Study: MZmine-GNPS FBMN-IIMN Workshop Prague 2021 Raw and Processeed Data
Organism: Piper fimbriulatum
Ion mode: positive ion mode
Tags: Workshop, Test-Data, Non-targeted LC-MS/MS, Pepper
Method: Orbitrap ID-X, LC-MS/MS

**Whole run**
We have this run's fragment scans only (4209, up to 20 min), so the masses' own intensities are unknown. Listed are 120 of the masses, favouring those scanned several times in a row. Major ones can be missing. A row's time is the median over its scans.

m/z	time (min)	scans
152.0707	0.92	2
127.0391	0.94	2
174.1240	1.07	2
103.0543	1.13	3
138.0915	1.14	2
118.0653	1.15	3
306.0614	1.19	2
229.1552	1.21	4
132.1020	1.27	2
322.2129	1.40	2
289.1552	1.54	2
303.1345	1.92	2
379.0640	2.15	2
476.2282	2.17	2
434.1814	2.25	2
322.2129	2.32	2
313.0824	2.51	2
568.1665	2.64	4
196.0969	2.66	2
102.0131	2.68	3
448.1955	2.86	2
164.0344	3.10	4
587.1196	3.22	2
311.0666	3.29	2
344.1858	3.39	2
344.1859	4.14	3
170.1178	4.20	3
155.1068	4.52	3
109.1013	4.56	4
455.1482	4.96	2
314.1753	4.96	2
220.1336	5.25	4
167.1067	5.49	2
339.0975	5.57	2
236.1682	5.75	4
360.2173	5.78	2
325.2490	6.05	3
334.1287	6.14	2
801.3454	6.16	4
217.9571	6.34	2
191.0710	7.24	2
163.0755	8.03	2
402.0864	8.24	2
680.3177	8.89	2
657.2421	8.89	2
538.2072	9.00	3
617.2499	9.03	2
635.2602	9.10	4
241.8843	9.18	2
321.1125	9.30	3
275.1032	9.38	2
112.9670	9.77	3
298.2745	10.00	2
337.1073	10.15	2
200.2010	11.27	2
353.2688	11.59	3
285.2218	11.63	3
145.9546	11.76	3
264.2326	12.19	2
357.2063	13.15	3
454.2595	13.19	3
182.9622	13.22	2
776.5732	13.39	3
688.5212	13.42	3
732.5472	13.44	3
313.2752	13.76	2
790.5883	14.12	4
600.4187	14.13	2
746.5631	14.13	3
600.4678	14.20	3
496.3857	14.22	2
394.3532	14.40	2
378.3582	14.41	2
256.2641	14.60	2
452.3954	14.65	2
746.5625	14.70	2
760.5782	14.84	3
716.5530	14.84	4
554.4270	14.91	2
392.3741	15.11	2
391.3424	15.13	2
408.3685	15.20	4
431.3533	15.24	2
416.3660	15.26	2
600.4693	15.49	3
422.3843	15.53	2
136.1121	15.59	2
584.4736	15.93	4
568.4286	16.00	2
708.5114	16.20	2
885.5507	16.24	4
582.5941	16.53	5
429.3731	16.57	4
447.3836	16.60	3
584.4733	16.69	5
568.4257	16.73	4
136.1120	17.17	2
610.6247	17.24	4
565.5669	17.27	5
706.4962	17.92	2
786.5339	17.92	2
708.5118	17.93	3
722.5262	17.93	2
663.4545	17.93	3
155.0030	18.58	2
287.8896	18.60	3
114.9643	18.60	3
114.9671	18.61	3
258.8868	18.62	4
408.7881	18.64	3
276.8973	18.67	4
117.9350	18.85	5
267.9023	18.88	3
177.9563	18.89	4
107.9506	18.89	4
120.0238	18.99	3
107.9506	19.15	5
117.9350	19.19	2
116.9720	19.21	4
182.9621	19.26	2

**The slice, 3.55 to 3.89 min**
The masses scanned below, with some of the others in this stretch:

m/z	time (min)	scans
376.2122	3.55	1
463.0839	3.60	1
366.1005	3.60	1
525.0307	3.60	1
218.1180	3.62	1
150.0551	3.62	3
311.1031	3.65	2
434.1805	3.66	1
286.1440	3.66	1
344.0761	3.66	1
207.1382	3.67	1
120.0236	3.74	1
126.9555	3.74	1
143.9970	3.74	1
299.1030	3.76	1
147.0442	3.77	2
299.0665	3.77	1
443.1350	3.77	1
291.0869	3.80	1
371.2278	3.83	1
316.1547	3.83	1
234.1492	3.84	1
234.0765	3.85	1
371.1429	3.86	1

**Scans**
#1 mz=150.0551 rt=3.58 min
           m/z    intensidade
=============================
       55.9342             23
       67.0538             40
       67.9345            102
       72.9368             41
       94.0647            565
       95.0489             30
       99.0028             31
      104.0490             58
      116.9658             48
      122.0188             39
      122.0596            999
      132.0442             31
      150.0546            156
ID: Composition C8H8NO2+; not identified further. (p = 1.00).
Peaks:
  150.0546: C8H8NO2+ (precursor)
  122.0596: C7H8NO+ loss of CO
  104.0490: C7H6N+ loss of CH2O2
  94.0647: C6H8N+ loss of C2O2

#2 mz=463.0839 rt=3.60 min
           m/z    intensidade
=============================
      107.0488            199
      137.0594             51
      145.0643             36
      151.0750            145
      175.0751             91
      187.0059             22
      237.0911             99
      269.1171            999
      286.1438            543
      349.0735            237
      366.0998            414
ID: Fragments with one fitting formula: 151.0750 C9H11O2+, 137.0594 C8H9O2+, 107.0488 C7H7O+.

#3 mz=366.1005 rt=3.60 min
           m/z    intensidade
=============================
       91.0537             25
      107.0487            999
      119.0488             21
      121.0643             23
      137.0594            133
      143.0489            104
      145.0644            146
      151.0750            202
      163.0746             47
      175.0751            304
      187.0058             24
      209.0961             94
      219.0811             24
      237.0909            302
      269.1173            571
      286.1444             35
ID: Composition C17H20NO6S+; not identified further. (p = 0.98). Likely class: Isoquinolines and derivatives.
Peaks:
  269.1173: C17H17O3+ loss of H3NO3S
  237.0909: C16H13O2+
  209.0961: C15H13O+
  175.0751: C11H11O2+
  163.0746: C10H11O2+
  151.0750: C9H11O2+
  145.0644: C10H9O+
  143.0489: C10H7O+
  137.0594: C8H9O2+
  107.0487: C7H7O+

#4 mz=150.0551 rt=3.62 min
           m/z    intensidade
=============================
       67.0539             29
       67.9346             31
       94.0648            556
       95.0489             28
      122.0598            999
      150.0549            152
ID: Composition C8H8NO2+; not identified further. (p = 1.00). Likely class: Pyridines and derivatives.
Peaks:
  150.0549: C8H8NO2+ (precursor)
  122.0598: C7H8NO+ loss of CO
  94.0648: C6H8N+ loss of C2O2

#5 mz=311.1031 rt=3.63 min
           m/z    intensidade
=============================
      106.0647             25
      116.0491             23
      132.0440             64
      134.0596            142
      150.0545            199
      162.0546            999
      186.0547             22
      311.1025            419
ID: Ion C17H15N2O4+, likely [M+H]+ of C17H14N2O4; structure open. (p = 0.83).
Peaks:
  311.1025: C17H15N2O4+ (precursor)
  162.0546: C9H8NO2+
  150.0545: C8H8NO2+
  134.0596: C8H8NO+
  132.0440: C8H6NO+

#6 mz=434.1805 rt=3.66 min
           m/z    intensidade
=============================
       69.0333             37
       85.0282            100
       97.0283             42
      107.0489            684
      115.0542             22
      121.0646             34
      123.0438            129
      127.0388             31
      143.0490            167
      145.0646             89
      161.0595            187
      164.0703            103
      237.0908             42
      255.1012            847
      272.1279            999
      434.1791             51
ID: Tentatively OCC1OC(Oc2ccc(CC3NCCc4cc(O)c(O)cc43)cc2)C(O)C(O)C1O or a related isomer (C22H27NO8, [M+H]+). (p = 0.53). Likely class: Isoquinolines and derivatives.
Peaks:
  434.1791: C22H28NO8+ (precursor)
  272.1279: C16H18NO3+
  255.1012: C16H15O3+
  237.0908: C16H13O2+
  164.0703: C9H10NO2+
  161.0595: C10H9O2+
  145.0646: C10H9O+
  143.0490: C10H7O+
  123.0438: C7H7O2+
  107.0489: C7H7O+
  97.0283: C5H5O2+
  85.0282: C4H5O2+
Ranked candidates for C22H27NO8 [M+H]+:
  0.48 OCC1OC(Oc2ccc(CC3NCCc4cc(O)c(O)cc43)cc2)C(O)C(O)C1O
  0.52 something else

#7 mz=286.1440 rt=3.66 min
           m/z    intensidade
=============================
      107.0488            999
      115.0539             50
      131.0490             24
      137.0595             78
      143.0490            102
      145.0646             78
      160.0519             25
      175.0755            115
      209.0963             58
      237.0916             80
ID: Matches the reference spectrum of Coclaurine. Formula C17H19NO3, ion [M+H]+, structure COc1cc2c(cc1O)C(Cc1ccc(O)cc1)NCC2. Compound class: Isoquinolines and derivatives.
Peaks:
  209.0963: C15H13O+ loss of C2H7NO2
  175.0755: C11H11O2+
  145.0646: C10H9O+
  143.0490: C10H7O+
  137.0595: C8H9O2+
  131.0490: C9H7O+
  115.0539: C9H7+
  107.0488: C7H7O+ hydroxybenzyl

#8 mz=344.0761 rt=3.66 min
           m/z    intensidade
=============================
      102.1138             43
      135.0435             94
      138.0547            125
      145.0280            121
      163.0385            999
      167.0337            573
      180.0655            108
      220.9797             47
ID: Fragments with one fitting formula: 138.0547 C7H8NO2+. Ranked ion formulas (unconfirmed): C17H14NO7+, score 0.34; C9H18N3O9S+, score 0.09.

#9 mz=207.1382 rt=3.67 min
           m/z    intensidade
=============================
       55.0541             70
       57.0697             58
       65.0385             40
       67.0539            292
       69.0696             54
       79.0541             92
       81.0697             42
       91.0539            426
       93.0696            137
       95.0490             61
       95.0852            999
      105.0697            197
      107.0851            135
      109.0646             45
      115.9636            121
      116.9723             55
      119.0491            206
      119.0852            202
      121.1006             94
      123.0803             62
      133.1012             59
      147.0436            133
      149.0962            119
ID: Composition C13H19O2+; not identified further. (p = 1.00).
Peaks:
  149.0962: C10H13O+ loss of C3H6O
  133.1012: C10H13+ loss of C3H6O2
  123.0803: C8H11O+ loss of C5H8O
  121.1006: C9H13+ loss of C4H6O2
  119.0852: C9H11+ loss of C4H8O2
  119.0491: C8H7O+ loss of C5H12O
  109.0646: C7H9O+ loss of C6H10O
  107.0851: C8H11+
  105.0697: C8H9+
  95.0852: C7H11+
  95.0490: C6H7O+
  93.0696: C7H9+
  91.0539: C7H7+
  81.0697: C6H9+
  79.0541: C6H7+
  69.0696: C5H9+
  67.0539: C5H7+
  65.0385: C5H5+
  57.0697: C4H9+
  55.0541: C4H7+

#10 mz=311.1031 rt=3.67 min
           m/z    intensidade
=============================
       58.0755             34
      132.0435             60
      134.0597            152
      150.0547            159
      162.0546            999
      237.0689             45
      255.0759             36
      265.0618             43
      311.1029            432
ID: Ion C17H15N2O4+, likely [M+H]+ of C17H14N2O4; structure open. (p = 0.83).
Peaks:
  311.1029: C17H15N2O4+ (precursor)
  162.0546: C9H8NO2+
  150.0547: C8H8NO2+
  134.0597: C8H8NO+
  132.0435: C8H6NO+

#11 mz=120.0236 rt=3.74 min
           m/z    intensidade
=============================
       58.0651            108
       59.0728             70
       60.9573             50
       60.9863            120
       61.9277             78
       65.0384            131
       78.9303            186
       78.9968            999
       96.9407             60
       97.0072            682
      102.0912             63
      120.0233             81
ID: Not annotated.

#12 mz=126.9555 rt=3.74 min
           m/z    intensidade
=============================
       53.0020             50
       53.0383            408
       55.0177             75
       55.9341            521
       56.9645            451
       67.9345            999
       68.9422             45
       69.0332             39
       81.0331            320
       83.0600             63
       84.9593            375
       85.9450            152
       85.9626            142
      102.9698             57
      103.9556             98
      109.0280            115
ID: Reads as inorganic or metal-containing ion. (p = 0.80)

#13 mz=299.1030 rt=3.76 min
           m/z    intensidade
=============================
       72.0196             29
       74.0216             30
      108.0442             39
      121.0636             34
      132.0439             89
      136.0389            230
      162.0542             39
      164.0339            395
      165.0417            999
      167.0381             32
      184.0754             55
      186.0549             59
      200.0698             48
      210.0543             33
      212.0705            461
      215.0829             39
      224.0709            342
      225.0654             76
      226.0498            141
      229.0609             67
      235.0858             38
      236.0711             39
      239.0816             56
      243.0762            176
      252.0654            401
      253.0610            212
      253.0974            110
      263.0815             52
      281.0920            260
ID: Ion C16H15N2O4+, likely [M+H]+ of C16H14N2O4; structure open. (p = 0.95).
Peaks:
  281.0920: C16H13N2O3+ loss of H2O
  263.0815: C16H11N2O2+ loss of 2 H2O
  253.0974: C15H13N2O2+ loss of CH2O2
  253.0610: C14H9N2O3+ loss of C2H6O
  252.0654: C15H10NO3+ loss of CH5NO
  243.0762: C13H11N2O3+ loss of C3H4O
  239.0816: C14H11N2O2+ loss of C2H4O2
  229.0609: C12H9N2O3+ loss of C4H6O
  226.0498: C13H8NO3+ loss of C3H7NO
  225.0654: C13H9N2O2+ loss of C3H6O2
  224.0709: C14H10NO2+ loss of C2H5NO2
  212.0705: C13H10NO2+ loss of C3H5NO2
  200.0698: C12H10NO2+ loss of C4H5NO2
  186.0549: C11H8NO2+
  184.0754: C12H10NO+
  165.0417: C8H7NO3+•
  164.0339: C8H6NO3+
  136.0389: C7H6NO2+
  132.0439: C8H6NO+

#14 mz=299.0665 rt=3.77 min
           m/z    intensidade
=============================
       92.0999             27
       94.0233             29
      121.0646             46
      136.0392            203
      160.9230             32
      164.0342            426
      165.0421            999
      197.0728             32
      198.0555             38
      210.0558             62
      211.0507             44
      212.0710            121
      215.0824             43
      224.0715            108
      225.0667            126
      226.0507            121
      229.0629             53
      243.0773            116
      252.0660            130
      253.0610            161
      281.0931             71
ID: Tentative composition C15H11N2O5+. (p = 0.82).
Peaks:
  253.0610: C14H9N2O3+ loss of CH2O2
  212.0710: C13H10NO2+ loss of C2HNO3
  165.0421: C8H7NO3+•
  164.0342: C8H6NO3+
  136.0392: C7H6NO2+

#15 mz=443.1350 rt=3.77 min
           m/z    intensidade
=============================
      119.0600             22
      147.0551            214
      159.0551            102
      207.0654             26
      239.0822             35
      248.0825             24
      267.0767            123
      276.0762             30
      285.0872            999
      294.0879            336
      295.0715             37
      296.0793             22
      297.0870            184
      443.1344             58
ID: Ranked ion formulas (unconfirmed): C20H25N2NaO6P+, score 0.37; C24H19N4O5+, score 0.17.

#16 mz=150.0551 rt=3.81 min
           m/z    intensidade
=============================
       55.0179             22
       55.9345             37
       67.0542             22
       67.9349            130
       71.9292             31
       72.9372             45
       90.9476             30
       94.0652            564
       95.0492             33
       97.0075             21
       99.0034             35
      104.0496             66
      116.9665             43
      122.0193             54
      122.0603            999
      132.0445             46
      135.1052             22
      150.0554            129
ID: Composition C8H8NO2+; not identified further. (p = 1.00).
Peaks:
  150.0554: C8H8NO2+ (precursor)
  132.0445: C8H6NO+ loss of H2O
  122.0603: C7H8NO+ loss of CO
  104.0496: C7H6N+ loss of CH2O2
  94.0652: C6H8N+ loss of C2O2

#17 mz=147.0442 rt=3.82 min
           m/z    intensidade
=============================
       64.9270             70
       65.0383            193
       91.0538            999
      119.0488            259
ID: Composition C9H7O2+; not identified further. (p = 1.00).
Peaks:
  119.0488: C8H7O+ loss of CO
  91.0538: C7H7+ loss of C2O2
  65.0383: C5H5+ loss of C4H2O2

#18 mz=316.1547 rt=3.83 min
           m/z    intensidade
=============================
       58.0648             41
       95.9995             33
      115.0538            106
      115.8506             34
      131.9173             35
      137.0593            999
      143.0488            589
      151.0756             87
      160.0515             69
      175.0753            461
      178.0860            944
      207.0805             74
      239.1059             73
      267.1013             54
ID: Tentatively Norreticuline, COc1ccc(CC2NCCc3cc(OC)c(O)cc32)cc1O or a related isomer (C18H21NO4, [M+H]+). (p = 0.51). Likely class: Isoquinolines and derivatives.
Peaks:
  267.1013: C17H15O3+
  239.1059: C16H15O2+ loss of C2H7NO2
  207.0805: C15H11O+
  178.0860: C10H12NO2+
  175.0753: C11H11O2+
  151.0756: C9H11O2+
  143.0488: C10H7O+
  137.0593: C8H9O2+
  115.0538: C9H7+
  58.0648: C3H8N+
Ranked candidates for C18H21NO4 [M+H]+:
  0.34 Norreticuline, COc1ccc(CC2NCCc3cc(OC)c(O)cc32)cc1O
  0.04 COc1ccc(CC2CNCc3c2ccc(OC)c3O)cc1O
  0.04 nororientaline, COc1cc(CC2NCCc3cc(OC)c(O)cc32)ccc1O
  0.04 Norprotosinomenine, COc1ccc(CC2NCCc3cc(O)c(OC)cc32)cc1O
  0.54 something else

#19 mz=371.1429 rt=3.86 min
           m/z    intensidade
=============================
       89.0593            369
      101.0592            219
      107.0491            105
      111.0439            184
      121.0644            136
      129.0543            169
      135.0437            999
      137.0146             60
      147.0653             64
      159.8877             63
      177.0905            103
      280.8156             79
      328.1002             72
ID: Ranked ion formulas (unconfirmed): C20H23N2O3S+, score 0.82; C14H24N2NaO8+, score 0.17. If right, neutral C20H22N2O3S, [M+H]+. Under C20H23N2O3S+: assigned product ions: 328.1002 C18H18NO3S+, 177.0905 C11H13O2+, 135.0437 C8H7O2+, 129.0543 C6H9O3+, 121.0644 C8H9O+, 111.0439 C6H7O2+, 107.0491 C7H7O+, 101.0592 C5H9O2+.

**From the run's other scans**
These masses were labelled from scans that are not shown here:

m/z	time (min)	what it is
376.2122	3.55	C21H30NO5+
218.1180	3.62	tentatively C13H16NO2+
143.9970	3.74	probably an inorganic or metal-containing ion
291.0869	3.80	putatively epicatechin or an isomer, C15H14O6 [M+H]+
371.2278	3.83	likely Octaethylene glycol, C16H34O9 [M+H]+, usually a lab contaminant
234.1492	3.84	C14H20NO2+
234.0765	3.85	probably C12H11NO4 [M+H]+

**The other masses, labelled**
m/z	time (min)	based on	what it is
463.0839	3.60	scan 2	unknown
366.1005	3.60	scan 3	C17H20NO6S+
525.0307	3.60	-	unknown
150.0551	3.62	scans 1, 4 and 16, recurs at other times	C8H8NO2+ (perhaps background, or a peak's tail)
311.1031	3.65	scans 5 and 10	probably C17H14N2O4 [M+H]+
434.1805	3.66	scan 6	tentatively OCC1OC(Oc2ccc(CC3NCCc4cc(O)c(O)cc43)cc2)C(O)C(O)C1O or an isomer, C22H27NO8 [M+H]+
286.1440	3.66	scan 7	putatively Coclaurine, C17H19NO3 [M+H]+
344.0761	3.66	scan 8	unknown
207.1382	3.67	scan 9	C13H19O2+
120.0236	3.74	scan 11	unknown
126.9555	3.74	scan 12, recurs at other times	probably an inorganic or metal-containing ion (perhaps background, or a peak's tail)
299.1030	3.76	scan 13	probably C16H14N2O4 [M+H]+
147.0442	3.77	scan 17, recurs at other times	C9H7O2+ (perhaps background, or a peak's tail)
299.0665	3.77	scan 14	tentatively C15H11N2O5+
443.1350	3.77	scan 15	unknown
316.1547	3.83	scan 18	tentatively Norreticuline or an isomer, C18H21NO4 [M+H]+
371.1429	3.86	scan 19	unknown